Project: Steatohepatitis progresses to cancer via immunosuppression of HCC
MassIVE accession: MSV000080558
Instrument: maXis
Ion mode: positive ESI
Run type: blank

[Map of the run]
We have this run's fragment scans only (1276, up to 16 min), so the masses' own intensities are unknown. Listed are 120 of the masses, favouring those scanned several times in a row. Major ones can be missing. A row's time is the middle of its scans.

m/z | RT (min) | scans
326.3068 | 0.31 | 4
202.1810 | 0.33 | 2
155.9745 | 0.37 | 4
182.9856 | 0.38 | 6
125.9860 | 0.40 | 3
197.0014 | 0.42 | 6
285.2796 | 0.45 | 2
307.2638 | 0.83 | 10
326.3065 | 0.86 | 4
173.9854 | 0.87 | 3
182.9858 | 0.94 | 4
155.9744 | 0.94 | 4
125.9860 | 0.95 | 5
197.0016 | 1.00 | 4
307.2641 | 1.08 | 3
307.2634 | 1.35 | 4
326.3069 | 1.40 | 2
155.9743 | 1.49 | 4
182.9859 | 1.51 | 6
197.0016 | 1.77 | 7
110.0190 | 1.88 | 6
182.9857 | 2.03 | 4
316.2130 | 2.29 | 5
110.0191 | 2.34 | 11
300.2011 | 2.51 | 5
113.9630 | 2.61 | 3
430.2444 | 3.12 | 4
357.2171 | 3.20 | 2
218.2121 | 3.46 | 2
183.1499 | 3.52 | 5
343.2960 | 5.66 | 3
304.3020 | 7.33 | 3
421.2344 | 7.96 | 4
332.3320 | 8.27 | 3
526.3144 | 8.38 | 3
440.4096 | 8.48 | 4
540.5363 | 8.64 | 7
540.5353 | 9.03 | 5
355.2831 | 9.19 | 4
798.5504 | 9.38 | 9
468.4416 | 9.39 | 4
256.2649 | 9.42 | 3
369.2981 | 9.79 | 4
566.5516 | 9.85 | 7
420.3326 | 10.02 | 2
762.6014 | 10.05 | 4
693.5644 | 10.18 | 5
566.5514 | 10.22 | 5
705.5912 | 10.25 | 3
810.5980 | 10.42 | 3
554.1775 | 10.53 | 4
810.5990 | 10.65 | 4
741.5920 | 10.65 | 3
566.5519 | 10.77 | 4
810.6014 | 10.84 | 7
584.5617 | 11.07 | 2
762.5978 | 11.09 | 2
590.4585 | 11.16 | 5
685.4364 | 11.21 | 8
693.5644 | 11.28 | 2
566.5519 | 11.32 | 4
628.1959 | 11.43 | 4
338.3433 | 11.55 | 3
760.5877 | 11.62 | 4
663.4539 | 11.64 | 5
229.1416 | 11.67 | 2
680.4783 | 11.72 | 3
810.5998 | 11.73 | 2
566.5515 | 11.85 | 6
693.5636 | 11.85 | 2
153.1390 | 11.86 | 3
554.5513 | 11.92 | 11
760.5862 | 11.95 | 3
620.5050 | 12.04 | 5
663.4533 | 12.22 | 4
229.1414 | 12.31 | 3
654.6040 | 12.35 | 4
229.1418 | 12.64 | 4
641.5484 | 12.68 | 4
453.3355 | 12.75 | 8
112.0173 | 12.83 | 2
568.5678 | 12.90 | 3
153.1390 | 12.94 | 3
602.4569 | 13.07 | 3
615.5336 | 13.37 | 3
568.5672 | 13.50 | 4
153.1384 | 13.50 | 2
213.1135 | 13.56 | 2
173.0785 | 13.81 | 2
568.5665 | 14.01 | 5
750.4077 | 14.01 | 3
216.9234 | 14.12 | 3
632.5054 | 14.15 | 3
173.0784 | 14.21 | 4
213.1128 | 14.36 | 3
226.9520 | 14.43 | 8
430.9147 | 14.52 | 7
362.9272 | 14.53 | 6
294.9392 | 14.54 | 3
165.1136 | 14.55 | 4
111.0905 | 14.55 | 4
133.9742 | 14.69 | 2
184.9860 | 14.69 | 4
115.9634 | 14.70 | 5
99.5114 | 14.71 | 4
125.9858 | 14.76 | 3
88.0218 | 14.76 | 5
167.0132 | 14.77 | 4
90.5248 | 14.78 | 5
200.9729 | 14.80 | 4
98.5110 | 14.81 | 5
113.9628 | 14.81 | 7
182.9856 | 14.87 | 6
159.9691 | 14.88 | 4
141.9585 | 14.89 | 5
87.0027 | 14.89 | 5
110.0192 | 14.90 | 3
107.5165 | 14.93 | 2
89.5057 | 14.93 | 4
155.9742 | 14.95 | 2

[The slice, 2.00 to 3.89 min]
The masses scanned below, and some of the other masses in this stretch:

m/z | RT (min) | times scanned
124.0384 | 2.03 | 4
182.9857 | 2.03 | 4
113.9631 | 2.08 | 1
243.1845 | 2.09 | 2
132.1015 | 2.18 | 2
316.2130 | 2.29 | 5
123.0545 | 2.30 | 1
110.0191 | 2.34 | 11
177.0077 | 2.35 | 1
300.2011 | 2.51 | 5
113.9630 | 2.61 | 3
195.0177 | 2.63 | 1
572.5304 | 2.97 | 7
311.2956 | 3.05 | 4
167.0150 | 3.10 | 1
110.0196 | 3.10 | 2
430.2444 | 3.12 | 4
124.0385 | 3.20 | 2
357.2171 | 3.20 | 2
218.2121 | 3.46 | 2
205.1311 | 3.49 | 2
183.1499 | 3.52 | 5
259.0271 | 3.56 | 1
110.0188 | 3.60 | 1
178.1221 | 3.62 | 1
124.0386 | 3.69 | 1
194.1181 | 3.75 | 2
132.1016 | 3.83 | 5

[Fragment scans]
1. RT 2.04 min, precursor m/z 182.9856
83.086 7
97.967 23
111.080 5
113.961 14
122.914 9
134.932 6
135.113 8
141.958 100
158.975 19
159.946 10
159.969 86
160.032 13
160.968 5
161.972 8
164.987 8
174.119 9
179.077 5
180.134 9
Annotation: Likely inorganic or metal-containing ion. Confidence 0.80.

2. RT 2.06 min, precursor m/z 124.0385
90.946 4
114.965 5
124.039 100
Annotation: Composition C6H6NO2+; not identified further. This scan alone may not settle the call.

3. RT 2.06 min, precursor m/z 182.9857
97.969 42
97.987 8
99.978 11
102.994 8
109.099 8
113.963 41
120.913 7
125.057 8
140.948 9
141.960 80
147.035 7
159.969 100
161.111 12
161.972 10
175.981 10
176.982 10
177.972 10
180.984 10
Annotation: Likely inorganic or metal-containing ion. Confidence 0.80.

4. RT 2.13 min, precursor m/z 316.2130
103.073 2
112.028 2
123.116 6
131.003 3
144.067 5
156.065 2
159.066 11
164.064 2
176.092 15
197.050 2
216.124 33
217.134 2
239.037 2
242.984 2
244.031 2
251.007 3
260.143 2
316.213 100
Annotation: Best ion formula, uncertain: C16H30NO5+. Confidence 0.57.
Annotated peaks: 316.213 = C16H30NO5+ (precursor) | 216.124 = C10H18NO4+ loss of C6H12O | 176.092 = C7H14NO4+ loss of C9H16O | 159.066 = C7H11O4+ loss of C9H19NO | 156.065 = C7H10NO3+ loss of C9H20O2 | 144.067 = C6H10NO3+ loss of C10H20O2 | 123.116 = C9H15+ loss of C7H15NO5
Chance of each structure for C16H29NO5 [M+H]+: COC(=O)CCC(=O)OCCN1C(C)(C)CC(O)CC1(C)C, p=13% | C=C(CC(=O)OC)OOCCN1C(C)(C)CC(O)CC1(C)C, p=5% | other, p=82%

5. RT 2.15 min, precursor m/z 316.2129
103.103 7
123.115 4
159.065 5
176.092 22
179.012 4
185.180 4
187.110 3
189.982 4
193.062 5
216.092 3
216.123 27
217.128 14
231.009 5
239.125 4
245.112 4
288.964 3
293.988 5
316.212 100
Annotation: Best ion formula, uncertain: C16H30NO5+. This scan alone may not settle the call.

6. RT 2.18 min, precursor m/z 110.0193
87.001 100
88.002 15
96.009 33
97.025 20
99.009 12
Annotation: Likely inorganic or metal-containing ion. This scan alone may not settle the call. Confidence 0.80.

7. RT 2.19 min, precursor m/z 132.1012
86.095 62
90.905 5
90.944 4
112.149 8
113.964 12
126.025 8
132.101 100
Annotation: [M+H]+ of C6H13NO2; a weak lead is Leucine, CC(C)CC(N)C(=O)O or something close to it. This scan alone may not settle the call. Confidence 0.60.
Annotated peaks: 132.101 = C6H14NO2+ (precursor) | 86.095 = C5H12N+ loss of CH2O2

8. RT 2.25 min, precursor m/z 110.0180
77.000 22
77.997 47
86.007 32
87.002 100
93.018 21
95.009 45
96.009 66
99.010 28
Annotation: Likely inorganic or metal-containing ion. Confidence 0.81.

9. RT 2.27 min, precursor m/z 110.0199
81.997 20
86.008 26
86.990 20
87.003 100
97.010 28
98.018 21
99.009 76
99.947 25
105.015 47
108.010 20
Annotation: Likely inorganic or metal-containing ion. This scan alone may not settle the call. Confidence 0.80.

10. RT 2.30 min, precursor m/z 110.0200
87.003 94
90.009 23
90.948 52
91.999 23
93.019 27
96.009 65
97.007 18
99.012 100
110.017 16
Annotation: Likely inorganic or metal-containing ion. Confidence 0.81.

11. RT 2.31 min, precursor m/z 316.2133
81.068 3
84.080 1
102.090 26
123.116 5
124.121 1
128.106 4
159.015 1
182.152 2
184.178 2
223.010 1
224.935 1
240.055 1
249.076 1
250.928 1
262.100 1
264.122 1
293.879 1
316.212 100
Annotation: Ion C16H30NO5+, likely [M+H]+ of C16H29NO5; structure open. Confidence 0.85.
Annotated peaks: 316.212 = C16H30NO5+ (precursor) | 182.152 = C11H20NO+ loss of C5H10O4 | 128.106 = C7H14NO+ loss of C9H16O4 | 123.116 = C9H15+ loss of C7H15NO5 | 102.090 = C5H12NO+ | 84.080 = C5H10N+ | 81.068 = C6H9+
Chance of each structure for C16H29NO5 [M+H]+: COC(=O)CCC(=O)OCCN1C(C)(C)CC(O)CC1(C)C, p=11% | CC1(C)CC(OC(=O)CCCC(=O)O)CC(C)(C)N1CCO (in silico), p=3% | COC(=O)CCC(=O)OC1CC(C)(C)N(CCO)C(C)(C)C1 (in silico), p=3% | other, p=83%

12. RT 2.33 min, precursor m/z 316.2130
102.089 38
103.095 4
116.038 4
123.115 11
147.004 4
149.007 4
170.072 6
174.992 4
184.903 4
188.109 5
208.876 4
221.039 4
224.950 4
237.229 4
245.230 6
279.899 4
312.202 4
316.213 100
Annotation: Composition C16H30NO5+; not identified further. This scan alone may not settle the call.

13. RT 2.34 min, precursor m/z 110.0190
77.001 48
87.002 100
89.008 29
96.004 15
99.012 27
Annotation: Likely inorganic or metal-containing ion. This scan alone may not settle the call. Confidence 0.80.

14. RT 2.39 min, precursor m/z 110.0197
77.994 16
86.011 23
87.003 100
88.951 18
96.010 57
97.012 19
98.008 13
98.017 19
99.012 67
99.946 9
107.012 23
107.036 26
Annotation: Likely inorganic or metal-containing ion. Confidence 0.81.

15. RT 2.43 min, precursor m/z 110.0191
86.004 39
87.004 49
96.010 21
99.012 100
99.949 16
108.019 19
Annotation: Likely inorganic or metal-containing ion. This scan alone may not settle the call. Confidence 0.80.

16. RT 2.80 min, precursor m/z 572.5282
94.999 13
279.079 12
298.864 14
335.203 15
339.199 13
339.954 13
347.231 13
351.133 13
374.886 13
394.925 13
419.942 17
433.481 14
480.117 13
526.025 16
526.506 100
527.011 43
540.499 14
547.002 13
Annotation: Losses from the precursor: CH4O to 540.499.

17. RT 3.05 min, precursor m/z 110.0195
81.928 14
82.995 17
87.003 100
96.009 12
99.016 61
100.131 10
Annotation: Likely inorganic or metal-containing ion. Confidence 0.81.

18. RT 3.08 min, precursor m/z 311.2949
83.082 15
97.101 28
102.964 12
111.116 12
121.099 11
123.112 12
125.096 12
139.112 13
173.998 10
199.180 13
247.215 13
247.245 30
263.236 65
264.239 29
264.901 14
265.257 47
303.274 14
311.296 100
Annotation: Tentatively the lipid FA 18:1 ethyl ester (C20H38O2, [M+H]+).

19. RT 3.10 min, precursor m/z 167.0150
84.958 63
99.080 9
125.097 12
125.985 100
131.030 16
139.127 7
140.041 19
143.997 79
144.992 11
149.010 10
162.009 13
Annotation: Likely manganese adduct ion: MnC6H10NO+. Confidence 0.63.

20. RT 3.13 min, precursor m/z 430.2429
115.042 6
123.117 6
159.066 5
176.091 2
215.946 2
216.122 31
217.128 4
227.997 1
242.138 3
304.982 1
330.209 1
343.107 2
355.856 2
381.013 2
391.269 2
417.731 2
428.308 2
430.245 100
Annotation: Tentatively COC(=O)CCC(=O)OCCN1C(C)(C)CC(OC(=O)CCC(=O)OC)CC1(C)C (C21H35NO8, [M+H]+). This scan alone may not settle the call. Confidence 0.63.
Annotated peaks: 430.245 = C21H36NO8+ (precursor) | 330.209 = C20H28NO3+ | 242.138 = C12H20NO4+ loss of C9H16O4 | 216.122 = C10H18NO4+ | 176.091 = C7H14NO4+ | 159.066 = C7H11O4+ | 123.117 = C9H15+
Chance of each structure for C21H35NO8 [M+H]+: COC(=O)CCC(=O)OCCN1C(C)(C)CC(OC(=O)CCC(=O)OC)CC1(C)C, p=63% | other, p=37%

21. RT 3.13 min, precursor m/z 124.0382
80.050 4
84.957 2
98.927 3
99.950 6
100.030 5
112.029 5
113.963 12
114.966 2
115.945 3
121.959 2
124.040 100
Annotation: Best ion formula, uncertain: C6H6NO2+. This scan alone may not settle the call.

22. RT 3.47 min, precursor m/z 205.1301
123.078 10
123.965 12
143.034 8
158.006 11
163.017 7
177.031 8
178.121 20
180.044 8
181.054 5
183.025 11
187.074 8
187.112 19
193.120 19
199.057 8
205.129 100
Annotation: Best ion formula, uncertain: C10H18N2NaO+. This scan alone may not settle the call.

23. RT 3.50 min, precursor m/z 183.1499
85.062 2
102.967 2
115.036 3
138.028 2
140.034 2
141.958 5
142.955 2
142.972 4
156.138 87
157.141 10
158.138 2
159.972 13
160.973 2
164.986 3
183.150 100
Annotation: Ion C10H19N2O+, likely [M+H]+ of C10H18N2O; structure open. This scan alone may not settle the call. Confidence 0.91.
Annotated peaks: 183.150 = C10H19N2O+ (precursor) | 156.138 = C9H18NO+ loss of HCN

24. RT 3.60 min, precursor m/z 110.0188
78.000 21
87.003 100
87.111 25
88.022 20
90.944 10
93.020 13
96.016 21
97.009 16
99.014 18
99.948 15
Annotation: Likely inorganic or metal-containing ion. This scan alone may not settle the call. Confidence 0.80.

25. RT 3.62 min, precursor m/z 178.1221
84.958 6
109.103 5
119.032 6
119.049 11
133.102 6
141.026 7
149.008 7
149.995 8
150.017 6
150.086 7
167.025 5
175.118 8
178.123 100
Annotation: Best ion formula, uncertain: C11H16NO+. This scan alone may not settle the call.

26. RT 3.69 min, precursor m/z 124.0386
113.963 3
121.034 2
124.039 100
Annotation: Composition C6H6NO2+; not identified further. This scan alone may not settle the call.

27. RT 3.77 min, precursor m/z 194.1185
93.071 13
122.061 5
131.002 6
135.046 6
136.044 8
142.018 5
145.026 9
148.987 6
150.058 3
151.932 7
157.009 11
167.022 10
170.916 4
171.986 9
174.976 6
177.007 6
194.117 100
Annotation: Best ion formula, uncertain: C11H16NO2+. This scan alone may not settle the call.

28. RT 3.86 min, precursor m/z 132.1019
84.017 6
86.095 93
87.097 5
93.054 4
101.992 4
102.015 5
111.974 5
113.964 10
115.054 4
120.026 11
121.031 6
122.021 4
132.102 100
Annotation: Composition C6H14NO2+; not identified further. This scan alone may not settle the call.

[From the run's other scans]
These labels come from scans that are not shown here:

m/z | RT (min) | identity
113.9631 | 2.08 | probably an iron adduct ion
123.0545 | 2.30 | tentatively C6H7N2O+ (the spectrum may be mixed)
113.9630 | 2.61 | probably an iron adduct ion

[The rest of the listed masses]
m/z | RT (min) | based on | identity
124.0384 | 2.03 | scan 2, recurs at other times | probably C6H6NO2+ (perhaps background, or a peak's tail)
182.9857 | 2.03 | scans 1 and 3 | probably an inorganic or metal-containing ion
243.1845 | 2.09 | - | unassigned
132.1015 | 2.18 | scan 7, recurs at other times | tentatively Leucine or an isomer, C6H13NO2 [M+H]+ (perhaps background, or a peak's tail)
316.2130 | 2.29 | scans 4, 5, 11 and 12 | probably C16H29NO5 [M+H]+
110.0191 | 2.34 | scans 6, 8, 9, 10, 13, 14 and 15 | probably an inorganic or metal-containing ion
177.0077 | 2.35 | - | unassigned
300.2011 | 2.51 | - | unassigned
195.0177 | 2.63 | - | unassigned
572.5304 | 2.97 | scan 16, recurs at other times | unassigned (perhaps background, or a peak's tail)
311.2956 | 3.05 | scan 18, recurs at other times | tentatively FA 18:1 ethyl ester, C20H38O2 [M+H]+ (perhaps background, or a peak's tail)
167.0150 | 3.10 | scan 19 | probably a manganese adduct ion
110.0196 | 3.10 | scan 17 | probably an inorganic or metal-containing ion
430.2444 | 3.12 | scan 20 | tentatively COC(=O)CCC(=O)OCCN1C(C)(C)CC(OC(=O)CCC(=O)OC)CC1(C)C, C21H35NO8 [M+H]+, usually a lab contaminant
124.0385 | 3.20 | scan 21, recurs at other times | tentatively C6H6NO2+ (perhaps background, or a peak's tail)
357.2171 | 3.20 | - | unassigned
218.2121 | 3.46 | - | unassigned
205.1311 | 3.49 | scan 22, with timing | probably [M+Na]+ of the molecule that gives 183.1499 (C10H18N2O)
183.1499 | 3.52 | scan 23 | probably C10H18N2O [M+H]+
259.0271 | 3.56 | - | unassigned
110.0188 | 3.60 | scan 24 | probably an inorganic or metal-containing ion
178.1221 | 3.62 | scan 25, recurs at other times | tentatively C11H16NO+ (perhaps background, or a peak's tail)
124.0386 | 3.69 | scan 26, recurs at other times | probably C6H6NO2+ (perhaps background, or a peak's tail)
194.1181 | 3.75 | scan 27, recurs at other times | tentatively C11H16NO2+ (perhaps background, or a peak's tail)
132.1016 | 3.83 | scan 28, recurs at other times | probably C6H14NO2+ (perhaps background, or a peak's tail)

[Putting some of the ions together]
- At 3.52 min, 2 masses probably come from one molecule, C10H18N2O: 183.1499 [M+H]+ and 205.1311 [M+Na]+.